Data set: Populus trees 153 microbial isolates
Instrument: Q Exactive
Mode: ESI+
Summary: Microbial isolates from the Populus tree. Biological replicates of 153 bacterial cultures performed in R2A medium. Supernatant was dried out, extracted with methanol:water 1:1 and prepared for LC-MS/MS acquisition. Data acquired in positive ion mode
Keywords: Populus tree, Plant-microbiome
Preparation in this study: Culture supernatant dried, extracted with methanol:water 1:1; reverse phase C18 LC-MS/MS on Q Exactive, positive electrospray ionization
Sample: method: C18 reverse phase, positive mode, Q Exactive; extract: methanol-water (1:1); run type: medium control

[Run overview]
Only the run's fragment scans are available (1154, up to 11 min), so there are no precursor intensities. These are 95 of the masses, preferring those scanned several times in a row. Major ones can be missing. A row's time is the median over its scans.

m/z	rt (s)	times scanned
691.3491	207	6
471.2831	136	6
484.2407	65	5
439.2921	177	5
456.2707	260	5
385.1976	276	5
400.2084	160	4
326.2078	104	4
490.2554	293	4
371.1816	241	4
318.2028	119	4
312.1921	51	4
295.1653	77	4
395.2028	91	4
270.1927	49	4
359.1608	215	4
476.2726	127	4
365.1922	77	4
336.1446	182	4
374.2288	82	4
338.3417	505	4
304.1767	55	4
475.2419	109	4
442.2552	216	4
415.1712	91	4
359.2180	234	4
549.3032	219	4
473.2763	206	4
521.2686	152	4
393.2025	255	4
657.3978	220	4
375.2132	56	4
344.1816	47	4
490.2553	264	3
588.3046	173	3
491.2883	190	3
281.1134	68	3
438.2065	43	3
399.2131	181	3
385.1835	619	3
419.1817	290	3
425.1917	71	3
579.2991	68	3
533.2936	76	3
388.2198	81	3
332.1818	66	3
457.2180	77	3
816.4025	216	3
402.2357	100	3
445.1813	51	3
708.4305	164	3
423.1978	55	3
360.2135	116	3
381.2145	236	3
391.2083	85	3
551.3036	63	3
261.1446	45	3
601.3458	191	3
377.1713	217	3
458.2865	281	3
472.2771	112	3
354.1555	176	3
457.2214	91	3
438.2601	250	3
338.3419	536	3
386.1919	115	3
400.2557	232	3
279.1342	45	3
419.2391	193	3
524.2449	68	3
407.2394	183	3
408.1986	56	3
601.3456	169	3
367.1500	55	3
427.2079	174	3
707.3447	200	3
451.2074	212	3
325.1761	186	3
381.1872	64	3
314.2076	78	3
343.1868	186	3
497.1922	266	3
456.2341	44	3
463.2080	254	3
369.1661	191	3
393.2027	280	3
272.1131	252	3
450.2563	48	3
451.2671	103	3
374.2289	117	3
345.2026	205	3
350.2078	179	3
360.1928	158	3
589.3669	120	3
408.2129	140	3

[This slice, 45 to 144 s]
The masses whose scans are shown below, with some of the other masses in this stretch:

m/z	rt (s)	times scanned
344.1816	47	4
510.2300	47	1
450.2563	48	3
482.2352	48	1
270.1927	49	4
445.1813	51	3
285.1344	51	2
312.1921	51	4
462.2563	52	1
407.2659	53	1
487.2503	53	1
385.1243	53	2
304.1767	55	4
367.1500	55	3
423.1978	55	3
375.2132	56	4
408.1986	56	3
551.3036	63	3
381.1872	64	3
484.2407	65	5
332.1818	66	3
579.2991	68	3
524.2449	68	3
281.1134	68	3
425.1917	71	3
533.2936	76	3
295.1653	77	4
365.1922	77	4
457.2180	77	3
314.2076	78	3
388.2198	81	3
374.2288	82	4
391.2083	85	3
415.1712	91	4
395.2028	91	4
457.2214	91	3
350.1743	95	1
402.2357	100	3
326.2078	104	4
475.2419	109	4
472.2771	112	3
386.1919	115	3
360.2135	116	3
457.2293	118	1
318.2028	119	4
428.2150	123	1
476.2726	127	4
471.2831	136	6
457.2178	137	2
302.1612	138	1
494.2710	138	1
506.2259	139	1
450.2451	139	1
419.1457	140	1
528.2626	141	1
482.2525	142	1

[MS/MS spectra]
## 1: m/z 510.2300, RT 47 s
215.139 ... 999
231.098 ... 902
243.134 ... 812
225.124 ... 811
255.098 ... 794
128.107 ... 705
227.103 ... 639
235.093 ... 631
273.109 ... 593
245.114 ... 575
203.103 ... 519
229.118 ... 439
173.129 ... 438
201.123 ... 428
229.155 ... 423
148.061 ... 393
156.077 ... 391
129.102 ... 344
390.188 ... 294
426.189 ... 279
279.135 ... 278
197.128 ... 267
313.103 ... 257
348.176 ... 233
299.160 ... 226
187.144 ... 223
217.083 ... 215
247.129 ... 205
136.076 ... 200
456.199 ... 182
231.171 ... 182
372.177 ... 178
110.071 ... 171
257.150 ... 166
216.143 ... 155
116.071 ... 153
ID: Tentative composition C20H36N3O12+.
Peaks: 456.199 C20H30N3O9+ (loss of 3 H2O) | 426.189 C19H28N3O8+ | 390.188 C16H28N3O8+ (loss of C4H8O4) | 372.177 C16H26N3O7+ (loss of C4H10O5) | 348.176 C14H26N3O7+ (loss of C6H10O5) | 299.160 C14H23N2O5+ | 279.135 C14H19N2O4+ | 273.109 C11H17N2O6+ | 257.150 C12H21N2O4+ | 255.098 C11H15N2O5+ | 247.129 C10H19N2O5+ | 245.114 C10H17N2O5+ | 243.134 C11H19N2O4+ | 235.093 C8H15N2O6+ | 231.171 C11H23N2O3+ | 231.098 C9H15N2O5+ | 229.155 C11H21N2O3+ | 229.118 C10H17N2O4+ | 227.103 C10H15N2O4+ | 225.124 C11H17N2O3+ | 217.083 C8H13N2O5+ | 215.139 C10H19N2O3+ | 203.103 C8H15N2O4+ | 201.123 C9H17N2O3+ | 197.128 C10H17N2O2+ | 187.144 C9H19N2O2+ | 173.129 C8H17N2O2+ | 156.077 C6H10N3O2+ | 148.061 C5H10NO4+ | 128.107 C7H14NO+ | 116.071 C5H10NO2+ | 110.071 C5H8N3+

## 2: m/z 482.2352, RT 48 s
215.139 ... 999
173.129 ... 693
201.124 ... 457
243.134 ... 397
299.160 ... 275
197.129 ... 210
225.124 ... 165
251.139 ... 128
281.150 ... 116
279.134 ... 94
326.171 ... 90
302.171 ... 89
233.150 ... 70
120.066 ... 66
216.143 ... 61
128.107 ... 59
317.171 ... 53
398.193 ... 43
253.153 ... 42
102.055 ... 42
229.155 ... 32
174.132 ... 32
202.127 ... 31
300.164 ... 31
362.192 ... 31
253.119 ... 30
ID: Tentative composition C19H36N3O11+.
Peaks: 398.193 C18H28N3O7+ | 317.171 C14H25N2O6+ (loss of C5H11NO5) | 302.171 C13H24N3O5+ (loss of C6H12O6) | 299.160 C14H23N2O5+ (loss of C5H13NO6) | 251.139 C13H19N2O3+ | 243.134 C11H19N2O4+ | 233.150 C10H21N2O4+ | 225.124 C11H17N2O3+ | 215.139 C10H19N2O3+ | 201.124 C9H17N2O3+ | 197.129 C10H17N2O2+ | 173.129 C8H17N2O2+ | 128.107 C7H14NO+ | 102.055 C4H8NO2+

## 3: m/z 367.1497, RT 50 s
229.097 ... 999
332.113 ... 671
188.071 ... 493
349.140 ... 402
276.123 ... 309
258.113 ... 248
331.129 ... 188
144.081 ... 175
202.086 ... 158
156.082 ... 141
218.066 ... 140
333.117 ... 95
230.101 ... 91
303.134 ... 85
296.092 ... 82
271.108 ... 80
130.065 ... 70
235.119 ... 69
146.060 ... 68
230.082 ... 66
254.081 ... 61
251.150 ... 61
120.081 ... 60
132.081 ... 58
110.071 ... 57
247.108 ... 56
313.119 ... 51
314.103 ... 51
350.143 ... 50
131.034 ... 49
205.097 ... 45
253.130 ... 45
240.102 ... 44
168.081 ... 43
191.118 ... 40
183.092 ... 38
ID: Likely 1-beta-D-Glucopyranosyl-L-tryptophan, NC(Cc1cn(C2OC(CO)C(O)C(O)C2O)c2ccccc12)C(=O)O or a close isomer (C17H22N2O7, [M+H]+).
Peaks: 349.140 C17H21N2O6+ (loss of H2O) | 332.113 C17H18NO6+ (loss of H2O + NH3) | 331.129 C17H19N2O5+ (loss of 2 H2O) | 314.103 C17H16NO5+ (loss of 2 H2O + NH3) | 313.119 C17H17N2O4+ (loss of 3 H2O) | 303.134 C16H19N2O4+ (loss of CH2O2 + H2O) | 296.092 C17H14NO4+ | 276.123 C15H18NO4+ (loss of C2H5NO3) | 271.108 C15H15N2O3+ | 258.113 C15H16NO3+ (loss of C2H7NO4) | 254.081 C15H12NO3+ | 247.108 C13H15N2O3+ (loss of C4H8O4) | 240.102 C15H14NO2+ | 230.082 C13H12NO3+ (loss of C4H11NO4) | 229.097 C13H13N2O2+ (loss of C4H10O5) | 218.066 C8H12NO6+ (loss of C9H11NO) | 205.097 C11H13N2O2+ (loss of C6H10O5) | 202.086 C12H12NO2+ (loss of C5H11NO5) | 191.118 C11H15N2O+ (loss of C6H8O6) | 188.071 C11H10NO2+ (loss of C6H13NO5) | 168.081 C12H10N+ (loss of C5H13NO7) | 156.082 C11H10N+ | 146.060 C9H8NO+ | 144.081 C10H10N+ | 132.081 C9H10N+ | 131.034 C5H7O4+ | 130.065 C9H8N+

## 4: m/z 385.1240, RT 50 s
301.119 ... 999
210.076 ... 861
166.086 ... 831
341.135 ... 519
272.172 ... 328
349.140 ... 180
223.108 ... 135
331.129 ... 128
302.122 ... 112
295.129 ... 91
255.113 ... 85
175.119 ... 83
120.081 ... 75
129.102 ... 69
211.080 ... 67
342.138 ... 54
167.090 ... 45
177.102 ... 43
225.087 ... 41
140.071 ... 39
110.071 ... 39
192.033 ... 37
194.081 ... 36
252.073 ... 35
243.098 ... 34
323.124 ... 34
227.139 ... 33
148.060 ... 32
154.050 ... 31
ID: Neutral losses: CO2 to 341.135.

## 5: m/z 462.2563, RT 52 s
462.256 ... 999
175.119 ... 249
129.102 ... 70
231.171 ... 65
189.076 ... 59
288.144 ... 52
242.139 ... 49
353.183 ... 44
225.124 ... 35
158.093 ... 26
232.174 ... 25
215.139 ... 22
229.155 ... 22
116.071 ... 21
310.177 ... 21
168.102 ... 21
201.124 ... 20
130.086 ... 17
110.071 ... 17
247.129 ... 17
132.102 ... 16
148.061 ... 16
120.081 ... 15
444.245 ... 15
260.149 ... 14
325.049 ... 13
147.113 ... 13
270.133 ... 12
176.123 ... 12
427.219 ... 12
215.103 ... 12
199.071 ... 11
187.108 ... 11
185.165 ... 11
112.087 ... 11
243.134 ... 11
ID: Tentative composition C19H36N5O8+. Another ion of the same compound would help confirm this.
Peaks: 462.256 C19H36N5O8+ precursor | 444.245 C19H34N5O7+ (loss of H2O) | 427.219 C19H31N4O7+ (loss of H2O + NH3) | 353.183 C16H25N4O5+ | 310.177 C15H24N3O4+ (loss of C4H12N2O4) | 288.144 C13H22NO6+ (loss of C6H14N4O2) | 270.133 C13H20NO5+ (loss of C6H16N4O3) | 260.149 C12H22NO5+ | 247.129 C10H19N2O5+ | 243.134 C11H19N2O4+ | 242.139 C12H20NO4+ | 231.171 C11H23N2O3+ | 229.155 C11H21N2O3+ | 225.124 C11H17N2O3+ | 215.139 C10H19N2O3+ | 215.103 C9H15N2O4+ | 201.124 C9H17N2O3+ | 199.071 C8H11N2O4+ | 189.076 C8H13O5+ | 187.108 C8H15N2O3+ | 185.165 C10H21N2O+ | 175.119 C6H15N4O2+ | 168.102 C9H14NO2+ | 158.093 C6H12N3O2+ | 148.061 C5H10NO4+ | 147.113 C6H15N2O2+ | 132.102 C6H14NO2+ | 130.086 C6H12NO2+ | 116.071 C5H10NO2+ | 112.087 C5H10N3+ | 110.071 C5H8N3+

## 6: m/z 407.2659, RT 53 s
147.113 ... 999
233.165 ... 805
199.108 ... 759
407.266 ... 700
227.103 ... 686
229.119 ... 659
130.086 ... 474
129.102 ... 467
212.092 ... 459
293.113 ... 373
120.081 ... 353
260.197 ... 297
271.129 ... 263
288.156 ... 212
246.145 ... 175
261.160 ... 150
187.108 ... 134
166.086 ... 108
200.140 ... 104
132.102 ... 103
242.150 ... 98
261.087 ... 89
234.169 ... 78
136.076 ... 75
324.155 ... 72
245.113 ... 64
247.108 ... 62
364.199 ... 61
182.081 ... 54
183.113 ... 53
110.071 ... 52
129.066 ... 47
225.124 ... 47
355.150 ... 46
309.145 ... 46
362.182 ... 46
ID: Tentatively FIK, CCC(C)C(NC(=O)C(N)Cc1ccccc1)C(=O)NC(CCCCN)C(=O)O or a related isomer (C21H34N4O4, [M+H]+).
Peaks: 407.266 C21H35N4O4+ precursor | 261.160 C15H21N2O2+ (loss of C6H14N2O2) | 260.197 C12H26N3O3+ (loss of C9H9NO) | 247.108 C13H15N2O3+ (loss of C8H20N2O) | 246.145 C10H20N3O4+ (loss of C11H15N) | 242.150 C11H20N3O3+ (loss of C10H15NO) | 233.165 C14H21N2O+ (loss of C7H14N2O3) | 229.119 C10H17N2O4+ (loss of C11H18N2) | 227.103 C10H15N2O4+ (loss of C11H20N2) | 225.124 C11H17N2O3+ (loss of C10H18N2O) | 212.092 C10H14NO4+ (loss of C11H21N3) | 200.140 C9H18N3O2+ | 199.108 C9H15N2O3+ | 187.108 C8H15N2O3+ | 183.113 C9H15N2O2+ | 182.081 C9H12NO3+ | 166.086 C9H12NO2+ | 147.113 C6H15N2O2+ | 132.102 C6H14NO2+ | 130.086 C6H12NO2+ | 129.066 C5H9N2O2+ | 110.071 C5H8N3+

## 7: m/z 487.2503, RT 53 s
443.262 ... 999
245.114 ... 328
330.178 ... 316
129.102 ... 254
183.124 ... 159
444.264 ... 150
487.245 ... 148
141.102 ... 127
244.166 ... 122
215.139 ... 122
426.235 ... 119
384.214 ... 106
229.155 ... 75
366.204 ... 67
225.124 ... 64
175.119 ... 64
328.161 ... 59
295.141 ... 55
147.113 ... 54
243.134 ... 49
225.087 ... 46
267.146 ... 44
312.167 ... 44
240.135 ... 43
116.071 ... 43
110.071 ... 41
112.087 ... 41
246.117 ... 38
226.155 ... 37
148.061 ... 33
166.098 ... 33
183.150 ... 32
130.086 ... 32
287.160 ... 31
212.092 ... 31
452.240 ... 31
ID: Neutral losses: CO2 to 443.262. Fragments with one fitting formula: 147.113 C6H15N2O2+, 141.102 C7H13N2O+.

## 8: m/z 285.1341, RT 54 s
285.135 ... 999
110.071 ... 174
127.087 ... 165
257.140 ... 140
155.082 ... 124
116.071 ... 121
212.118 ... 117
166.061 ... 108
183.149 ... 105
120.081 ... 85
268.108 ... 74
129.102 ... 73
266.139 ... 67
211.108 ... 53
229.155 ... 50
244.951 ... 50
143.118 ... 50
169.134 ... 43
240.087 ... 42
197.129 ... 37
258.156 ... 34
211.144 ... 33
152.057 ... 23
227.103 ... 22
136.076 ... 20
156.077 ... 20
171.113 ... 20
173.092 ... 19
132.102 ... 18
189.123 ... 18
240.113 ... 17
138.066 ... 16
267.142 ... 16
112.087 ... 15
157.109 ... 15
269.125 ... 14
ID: Likely formula C15H16N4O2 ([M+H]+, ion C15H17N4O2+).
Candidates, with the chance of each: CYCLO(-HIS-PHE), O=C1NC(Cc2cnc[nH]2)C(=O)NC1Cc1ccccc1 as [M+H]+: 0.15 | Phe-his, NC(Cc1ccccc1)C(=O)NC(Cc1cnc[nH]1)C(=O)O as [M+H-H2O]+: 0.11 | something else: 0.74
Peaks: 285.135 C15H17N4O2+ precursor | 268.108 C15H14N3O2+ (loss of NH3) | 257.140 C14H17N4O+ (loss of CO) | 240.113 C14H14N3O+ (loss of CH3NO) | 212.118 C13H14N3+ (loss of C2H3NO2) | 166.061 C7H8N3O2+ (loss of C8H9N) | 156.077 C6H10N3O2+ (loss of C9H7N) | 155.082 C7H11N2O2+ (loss of C8H6N2) | 138.066 C6H8N3O+ (loss of C9H9NO) | 127.087 C6H11N2O+ (loss of C9H6N2O) | 116.071 C5H10NO2+ (loss of C10H7N3) | 112.087 C5H10N3+ (loss of C10H7NO2) | 110.071 C5H8N3+ (loss of C10H9NO2)

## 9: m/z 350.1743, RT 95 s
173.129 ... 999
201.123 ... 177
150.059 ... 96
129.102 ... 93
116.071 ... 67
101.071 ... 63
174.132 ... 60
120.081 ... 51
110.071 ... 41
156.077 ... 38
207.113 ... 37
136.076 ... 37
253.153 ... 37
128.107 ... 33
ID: Likely formula C14H27N3O5S ([M+H]+, ion C14H28N3O5S+).
Peaks: 201.123 C9H17N2O3+ (loss of C5H11NO2S) | 173.129 C8H17N2O2+ (loss of C6H11NO3S) | 150.059 C5H12NO2S+ | 116.071 C5H10NO2+ | 110.071 C5H8N3+ | 101.071 C4H9N2O+

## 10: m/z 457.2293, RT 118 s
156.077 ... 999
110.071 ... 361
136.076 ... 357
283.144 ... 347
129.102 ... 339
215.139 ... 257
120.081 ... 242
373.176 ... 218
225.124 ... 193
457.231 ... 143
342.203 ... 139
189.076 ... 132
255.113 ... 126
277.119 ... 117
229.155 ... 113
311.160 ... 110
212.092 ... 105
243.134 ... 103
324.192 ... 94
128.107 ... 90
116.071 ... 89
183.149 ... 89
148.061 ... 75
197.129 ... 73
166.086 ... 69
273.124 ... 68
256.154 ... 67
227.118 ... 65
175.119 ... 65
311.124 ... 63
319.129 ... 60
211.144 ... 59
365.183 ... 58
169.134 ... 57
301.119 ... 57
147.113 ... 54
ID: Ion formula C20H33N4O8+; adduct and structure open. Another ion of the same compound would help confirm this.
Peaks: 457.231 C20H33N4O8+ precursor | 365.183 C17H25N4O5+ (loss of C3H8O3) | 342.203 C16H28N3O5+ (loss of C4H5NO3) | 324.192 C16H26N3O4+ (loss of C4H7NO4) | 311.160 C15H23N2O5+ (loss of C5H10N2O3) | 311.124 C14H19N2O6+ (loss of C6H14N2O2) | 283.144 C17H19N2O2+ | 277.119 C14H17N2O4+ (loss of C6H16N2O4) | 256.154 C13H22NO4+ | 243.134 C11H19N2O4+ | 229.155 C11H21N2O3+ | 227.118 C14H15N2O+ | 225.124 C11H17N2O3+ | 215.139 C10H19N2O3+ | 212.092 C10H14NO4+ | 211.144 C11H19N2O2+ | 197.129 C10H17N2O2+ | 189.076 C8H13O5+ | 183.149 C10H19N2O+ | 175.119 C6H15N4O2+ | 169.134 C9H17N2O+ | 166.086 C9H12NO2+ | 156.077 C6H10N3O2+ | 148.061 C5H10NO4+ | 147.113 C6H15N2O2+ | 128.107 C7H14NO+ | 116.071 C5H10NO2+ | 110.071 C5H8N3+

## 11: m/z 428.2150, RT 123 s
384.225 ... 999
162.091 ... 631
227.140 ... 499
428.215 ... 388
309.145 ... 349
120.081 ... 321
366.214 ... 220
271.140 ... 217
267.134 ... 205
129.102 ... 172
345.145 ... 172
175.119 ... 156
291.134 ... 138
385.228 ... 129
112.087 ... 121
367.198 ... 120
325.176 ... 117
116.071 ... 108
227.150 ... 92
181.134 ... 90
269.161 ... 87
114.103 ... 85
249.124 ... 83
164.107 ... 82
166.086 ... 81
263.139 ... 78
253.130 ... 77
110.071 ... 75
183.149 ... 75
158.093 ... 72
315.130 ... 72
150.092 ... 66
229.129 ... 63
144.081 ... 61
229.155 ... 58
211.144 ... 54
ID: Ion formula C21H31N3NaO5+; adduct and structure open. Another ion of the same compound would help confirm this.
Peaks: 428.215 C21H31N3NaO5+ precursor | 384.225 C20H31N3NaO3+ (loss of CO2) | 366.214 C20H29N3NaO2+ (loss of CH2O3) | 345.145 C18H21N2O5+ | 325.176 C16H25N2O5+ (loss of C5H6NNa) | 309.145 C15H21N2O5+ (loss of C6H10NNa) | 291.134 C15H19N2O4+ (loss of C6H12NNaO) | 267.134 C13H19N2O4+ (loss of C8H12NNaO) | 263.139 C14H19N2O3+ (loss of C7H12NNaO2) | 249.124 C13H17N2O3+ (loss of C8H14NNaO2) | 229.155 C11H21N2O3+ (loss of C10H10NNaO2) | 227.140 C11H19N2O3+ | 211.144 C11H19N2O2+ | 183.149 C10H19N2O+ | 181.134 C10H17N2O+ | 166.086 C9H12NO2+ | 164.107 C10H14NO+ | 162.091 C10H12NO+ | 158.093 C6H12N3O2+ | 150.092 C9H12NO+ | 144.081 C10H10N+ | 116.071 C5H10NO2+ | 114.103 C5H12N3+ | 112.087 C5H10N3+ | 110.071 C5H8N3+

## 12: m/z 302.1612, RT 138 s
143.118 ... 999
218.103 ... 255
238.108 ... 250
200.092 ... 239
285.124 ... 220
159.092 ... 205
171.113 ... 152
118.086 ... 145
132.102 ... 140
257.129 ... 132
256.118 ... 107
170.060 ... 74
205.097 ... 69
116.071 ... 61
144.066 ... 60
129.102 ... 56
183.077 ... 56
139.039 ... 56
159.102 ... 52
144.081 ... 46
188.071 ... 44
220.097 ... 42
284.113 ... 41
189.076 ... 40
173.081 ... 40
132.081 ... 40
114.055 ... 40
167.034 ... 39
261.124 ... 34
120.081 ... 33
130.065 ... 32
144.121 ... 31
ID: Fragments with one fitting formula: 171.113 C8H15N2O2+, 159.102 C8H15O3+, 159.092 C10H11N2+, 144.066 C6H10NO3+, 143.118 C7H15N2O+, 139.039 C7H7O3+, 132.102 C6H14NO2+, 118.086 C5H12NO2+, 116.071 C5H10NO2+. Often a marker: 159.092 (tryptophan immonium); isomers are possible. Tentative formulas, best first: C15H20N5O2+ 0.09.

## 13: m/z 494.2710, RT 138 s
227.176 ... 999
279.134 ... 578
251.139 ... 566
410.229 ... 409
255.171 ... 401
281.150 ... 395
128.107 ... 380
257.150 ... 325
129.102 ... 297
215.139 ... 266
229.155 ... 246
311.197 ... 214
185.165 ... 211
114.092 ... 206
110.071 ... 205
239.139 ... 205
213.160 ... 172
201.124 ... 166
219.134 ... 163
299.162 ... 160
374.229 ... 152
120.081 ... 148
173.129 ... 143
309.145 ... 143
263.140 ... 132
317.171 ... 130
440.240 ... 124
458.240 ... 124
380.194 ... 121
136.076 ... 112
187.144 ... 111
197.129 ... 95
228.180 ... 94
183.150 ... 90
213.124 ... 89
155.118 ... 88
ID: Neutral losses: 3 H2O to 440.240. Fragments with one fitting formula: 173.129 C8H17N2O2+, 155.118 C8H15N2O+, 128.107 C7H14NO+, 114.092 C6H12NO+, 110.071 C5H8N3+. Often a marker: 110.071 (histidine immonium); isomers are possible.

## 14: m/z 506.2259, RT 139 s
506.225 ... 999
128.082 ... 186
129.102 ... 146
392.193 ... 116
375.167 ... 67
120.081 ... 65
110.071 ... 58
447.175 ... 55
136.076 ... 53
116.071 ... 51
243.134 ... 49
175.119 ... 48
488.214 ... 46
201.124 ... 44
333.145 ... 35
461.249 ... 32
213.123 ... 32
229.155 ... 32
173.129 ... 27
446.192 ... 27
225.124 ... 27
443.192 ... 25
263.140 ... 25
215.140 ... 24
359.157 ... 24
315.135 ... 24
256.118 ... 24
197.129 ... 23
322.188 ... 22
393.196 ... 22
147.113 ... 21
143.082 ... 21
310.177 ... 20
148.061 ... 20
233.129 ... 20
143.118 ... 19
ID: Likely formula C23H31N5O8 ([M+H]+, ion C23H32N5O8+).
Peaks: 506.225 C23H32N5O8+ precursor | 488.214 C23H30N5O7+ (loss of H2O) | 447.175 C22H27N2O8+ (loss of CH5N3) | 446.192 C22H28N3O7+ (loss of CH4N2O) | 443.192 C22H27N4O6+ (loss of CH5NO2) | 392.193 C18H26N5O5+ (loss of C5H6O3) | 375.167 C18H23N4O5+ (loss of C5H9NO3) | 359.157 C14H23N4O7+ (loss of C9H9NO) | 333.145 C17H21N2O5+ (loss of C6H11N3O3) | 322.188 C15H24N5O3+ (loss of C8H8O5) | 315.135 C17H19N2O4+ (loss of C6H13N3O4) | 310.177 C15H24N3O4+ (loss of C8H8N2O4) | 263.140 C14H19N2O3+ | 256.118 C12H18NO5+ | 243.134 C11H19N2O4+ | 233.129 C13H17N2O2+ | 229.155 C11H21N2O3+ | 225.124 C11H17N2O3+ | 215.140 C10H19N2O3+ | 213.123 C10H17N2O3+ | 201.124 C9H17N2O3+ | 197.129 C10H17N2O2+ | 175.119 C6H15N4O2+ | 173.129 C8H17N2O2+ | 148.061 C5H10NO4+ | 147.113 C6H15N2O2+ | 143.118 C7H15N2O+ | 143.082 C6H11N2O2+ | 128.082 C5H10N3O+ | 116.071 C5H10NO2+ | 110.071 C5H8N3+

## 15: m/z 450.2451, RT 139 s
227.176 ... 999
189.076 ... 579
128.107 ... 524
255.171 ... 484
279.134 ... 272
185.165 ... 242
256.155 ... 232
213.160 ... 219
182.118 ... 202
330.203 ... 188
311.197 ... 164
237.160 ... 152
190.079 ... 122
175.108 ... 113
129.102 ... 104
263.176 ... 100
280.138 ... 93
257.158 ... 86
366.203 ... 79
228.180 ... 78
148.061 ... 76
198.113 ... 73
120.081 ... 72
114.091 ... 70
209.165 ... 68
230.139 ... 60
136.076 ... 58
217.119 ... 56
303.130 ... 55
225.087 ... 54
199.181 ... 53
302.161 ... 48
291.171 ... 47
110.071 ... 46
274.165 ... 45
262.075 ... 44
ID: Fragments with one fitting formula: 148.061 C5H10NO4+, 128.107 C7H14NO+, 114.091 C6H12NO+.

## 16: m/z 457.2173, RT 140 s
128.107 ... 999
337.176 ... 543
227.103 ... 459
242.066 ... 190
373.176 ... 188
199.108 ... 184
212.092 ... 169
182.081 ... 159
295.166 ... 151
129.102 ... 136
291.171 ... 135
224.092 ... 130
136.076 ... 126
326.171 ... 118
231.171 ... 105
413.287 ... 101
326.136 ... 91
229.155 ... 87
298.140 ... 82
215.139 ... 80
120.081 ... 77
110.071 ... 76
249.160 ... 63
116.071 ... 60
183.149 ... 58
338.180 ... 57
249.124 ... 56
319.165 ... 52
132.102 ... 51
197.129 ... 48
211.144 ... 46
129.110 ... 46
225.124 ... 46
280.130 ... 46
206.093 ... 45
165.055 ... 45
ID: Likely formula C21H32N2O9 ([M+H]+, ion C21H33N2O9+).
Peaks: 373.176 C20H25N2O5+ | 337.176 C17H25N2O5+ (loss of C4H8O4) | 326.171 C17H26O6+• | 319.165 C17H23N2O4+ (loss of C4H10O5) | 295.166 C15H23N2O4+ (loss of C6H10O5) | 291.171 C16H23N2O3+ (loss of C5H10O6) | 249.160 C14H21N2O2+ | 249.124 C13H17N2O3+ | 242.066 C10H12NO6+ | 231.171 C11H23N2O3+ | 229.155 C11H21N2O3+ | 227.103 C10H15N2O4+ | 225.124 C11H17N2O3+ | 224.092 C11H14NO4+ | 215.139 C10H19N2O3+ | 212.092 C10H14NO4+ | 211.144 C11H19N2O2+ | 199.108 C9H15N2O3+ | 197.129 C10H17N2O2+ | 183.149 C10H19N2O+ | 182.081 C9H12NO3+ | 165.055 C9H9O3+ | 132.102 C6H14NO2+ | 128.107 C7H14NO+ | 116.071 C5H10NO2+

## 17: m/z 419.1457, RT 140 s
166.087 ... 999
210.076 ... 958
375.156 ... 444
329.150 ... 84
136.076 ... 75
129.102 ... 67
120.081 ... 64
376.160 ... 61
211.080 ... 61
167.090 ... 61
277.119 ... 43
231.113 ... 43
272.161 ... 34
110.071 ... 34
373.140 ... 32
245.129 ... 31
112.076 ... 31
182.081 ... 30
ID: Tentative composition C20H23N2O8+.
Peaks: 375.156 C19H23N2O6+ (loss of CO2) | 329.150 C18H21N2O4+ (loss of C2H2O4) | 277.119 C14H17N2O4+ (loss of C6H6O4) | 231.113 C13H15N2O2+ (loss of C7H8O6) | 210.076 C10H12NO4+ | 166.087 C9H12NO2+

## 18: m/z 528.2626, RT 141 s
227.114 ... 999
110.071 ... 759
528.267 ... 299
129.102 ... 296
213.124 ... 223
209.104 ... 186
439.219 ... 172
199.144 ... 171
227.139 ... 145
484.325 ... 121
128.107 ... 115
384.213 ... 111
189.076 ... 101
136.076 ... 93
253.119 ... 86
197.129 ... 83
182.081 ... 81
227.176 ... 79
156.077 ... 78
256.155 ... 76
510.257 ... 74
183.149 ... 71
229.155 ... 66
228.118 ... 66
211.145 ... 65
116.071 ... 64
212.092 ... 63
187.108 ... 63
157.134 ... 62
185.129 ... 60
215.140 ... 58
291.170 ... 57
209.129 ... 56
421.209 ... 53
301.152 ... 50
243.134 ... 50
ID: Fragments with one fitting formula: 157.134 C8H17N2O+, 156.077 C6H10N3O2+, 128.107 C7H14NO+, 116.071 C5H10NO2+, 110.071 C5H8N3+. Often a marker: 110.071 (histidine immonium); isomers are possible.

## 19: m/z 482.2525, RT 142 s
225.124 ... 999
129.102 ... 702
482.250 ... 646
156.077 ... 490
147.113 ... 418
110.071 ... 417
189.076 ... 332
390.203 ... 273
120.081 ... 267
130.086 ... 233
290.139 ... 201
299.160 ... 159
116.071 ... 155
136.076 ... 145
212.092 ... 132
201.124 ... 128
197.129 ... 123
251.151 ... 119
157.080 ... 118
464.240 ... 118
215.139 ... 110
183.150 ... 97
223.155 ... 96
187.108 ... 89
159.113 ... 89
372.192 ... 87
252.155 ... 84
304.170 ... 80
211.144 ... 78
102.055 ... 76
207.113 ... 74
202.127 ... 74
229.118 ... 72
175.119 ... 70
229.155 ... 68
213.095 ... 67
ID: Fragments with one fitting formula: 159.113 C7H15N2O2+, 156.077 C6H10N3O2+, 147.113 C6H15N2O2+, 130.086 C6H12NO2+, 116.071 C5H10NO2+, 110.071 C5H8N3+, 102.055 C4H8NO2+. Often a marker: 110.071 (histidine immonium); isomers are possible.

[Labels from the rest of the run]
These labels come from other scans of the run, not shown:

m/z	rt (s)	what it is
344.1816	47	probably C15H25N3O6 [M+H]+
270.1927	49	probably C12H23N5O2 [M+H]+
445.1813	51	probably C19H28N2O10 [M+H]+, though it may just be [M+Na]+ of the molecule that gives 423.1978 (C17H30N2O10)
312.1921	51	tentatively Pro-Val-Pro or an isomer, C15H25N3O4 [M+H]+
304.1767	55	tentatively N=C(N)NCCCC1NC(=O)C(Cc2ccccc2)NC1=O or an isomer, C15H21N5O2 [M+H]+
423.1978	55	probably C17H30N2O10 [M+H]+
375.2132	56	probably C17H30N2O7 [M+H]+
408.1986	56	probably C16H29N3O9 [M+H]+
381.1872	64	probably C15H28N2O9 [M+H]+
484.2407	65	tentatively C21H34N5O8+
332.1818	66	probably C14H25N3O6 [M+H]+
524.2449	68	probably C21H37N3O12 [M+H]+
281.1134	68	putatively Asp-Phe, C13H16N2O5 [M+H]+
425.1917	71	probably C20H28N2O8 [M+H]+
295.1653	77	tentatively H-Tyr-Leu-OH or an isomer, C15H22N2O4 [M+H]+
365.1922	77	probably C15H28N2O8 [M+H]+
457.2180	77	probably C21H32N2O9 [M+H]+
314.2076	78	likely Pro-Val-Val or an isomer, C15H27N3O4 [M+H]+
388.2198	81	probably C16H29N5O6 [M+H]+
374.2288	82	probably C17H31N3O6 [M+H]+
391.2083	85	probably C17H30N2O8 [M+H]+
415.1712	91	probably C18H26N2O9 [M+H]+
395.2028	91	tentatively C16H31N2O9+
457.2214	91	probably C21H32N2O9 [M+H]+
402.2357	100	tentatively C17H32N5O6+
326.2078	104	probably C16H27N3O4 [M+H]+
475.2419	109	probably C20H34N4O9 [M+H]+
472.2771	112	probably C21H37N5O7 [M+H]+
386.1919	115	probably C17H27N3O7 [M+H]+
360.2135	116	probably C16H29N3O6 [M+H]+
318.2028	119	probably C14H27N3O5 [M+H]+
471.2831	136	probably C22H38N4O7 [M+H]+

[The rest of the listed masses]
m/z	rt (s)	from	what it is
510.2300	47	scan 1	tentatively C20H36N3O12+
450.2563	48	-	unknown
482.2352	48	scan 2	tentatively C19H36N3O11+
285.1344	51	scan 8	probably C15H16N4O2 [M+H]+
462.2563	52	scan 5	tentatively C19H36N5O8+
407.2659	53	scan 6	tentatively FIK or an isomer, C21H34N4O4 [M+H]+
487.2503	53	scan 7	unknown
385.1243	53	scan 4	unknown
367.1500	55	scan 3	likely 1-beta-D-Glucopyranosyl-L-tryptophan or an isomer, C17H22N2O7 [M+H]+
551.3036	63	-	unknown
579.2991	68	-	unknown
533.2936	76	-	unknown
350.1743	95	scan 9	probably C14H27N3O5S [M+H]+
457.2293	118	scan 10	probably C20H33N4O8+
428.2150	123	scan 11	probably C21H31N3NaO5+
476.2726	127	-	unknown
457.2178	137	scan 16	probably C21H32N2O9 [M+H]+
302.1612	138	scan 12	unknown
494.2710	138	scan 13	unknown
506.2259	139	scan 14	probably C23H31N5O8 [M+H]+
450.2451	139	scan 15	unknown
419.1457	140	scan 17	tentatively C20H23N2O8+
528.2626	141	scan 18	unknown
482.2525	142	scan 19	unknown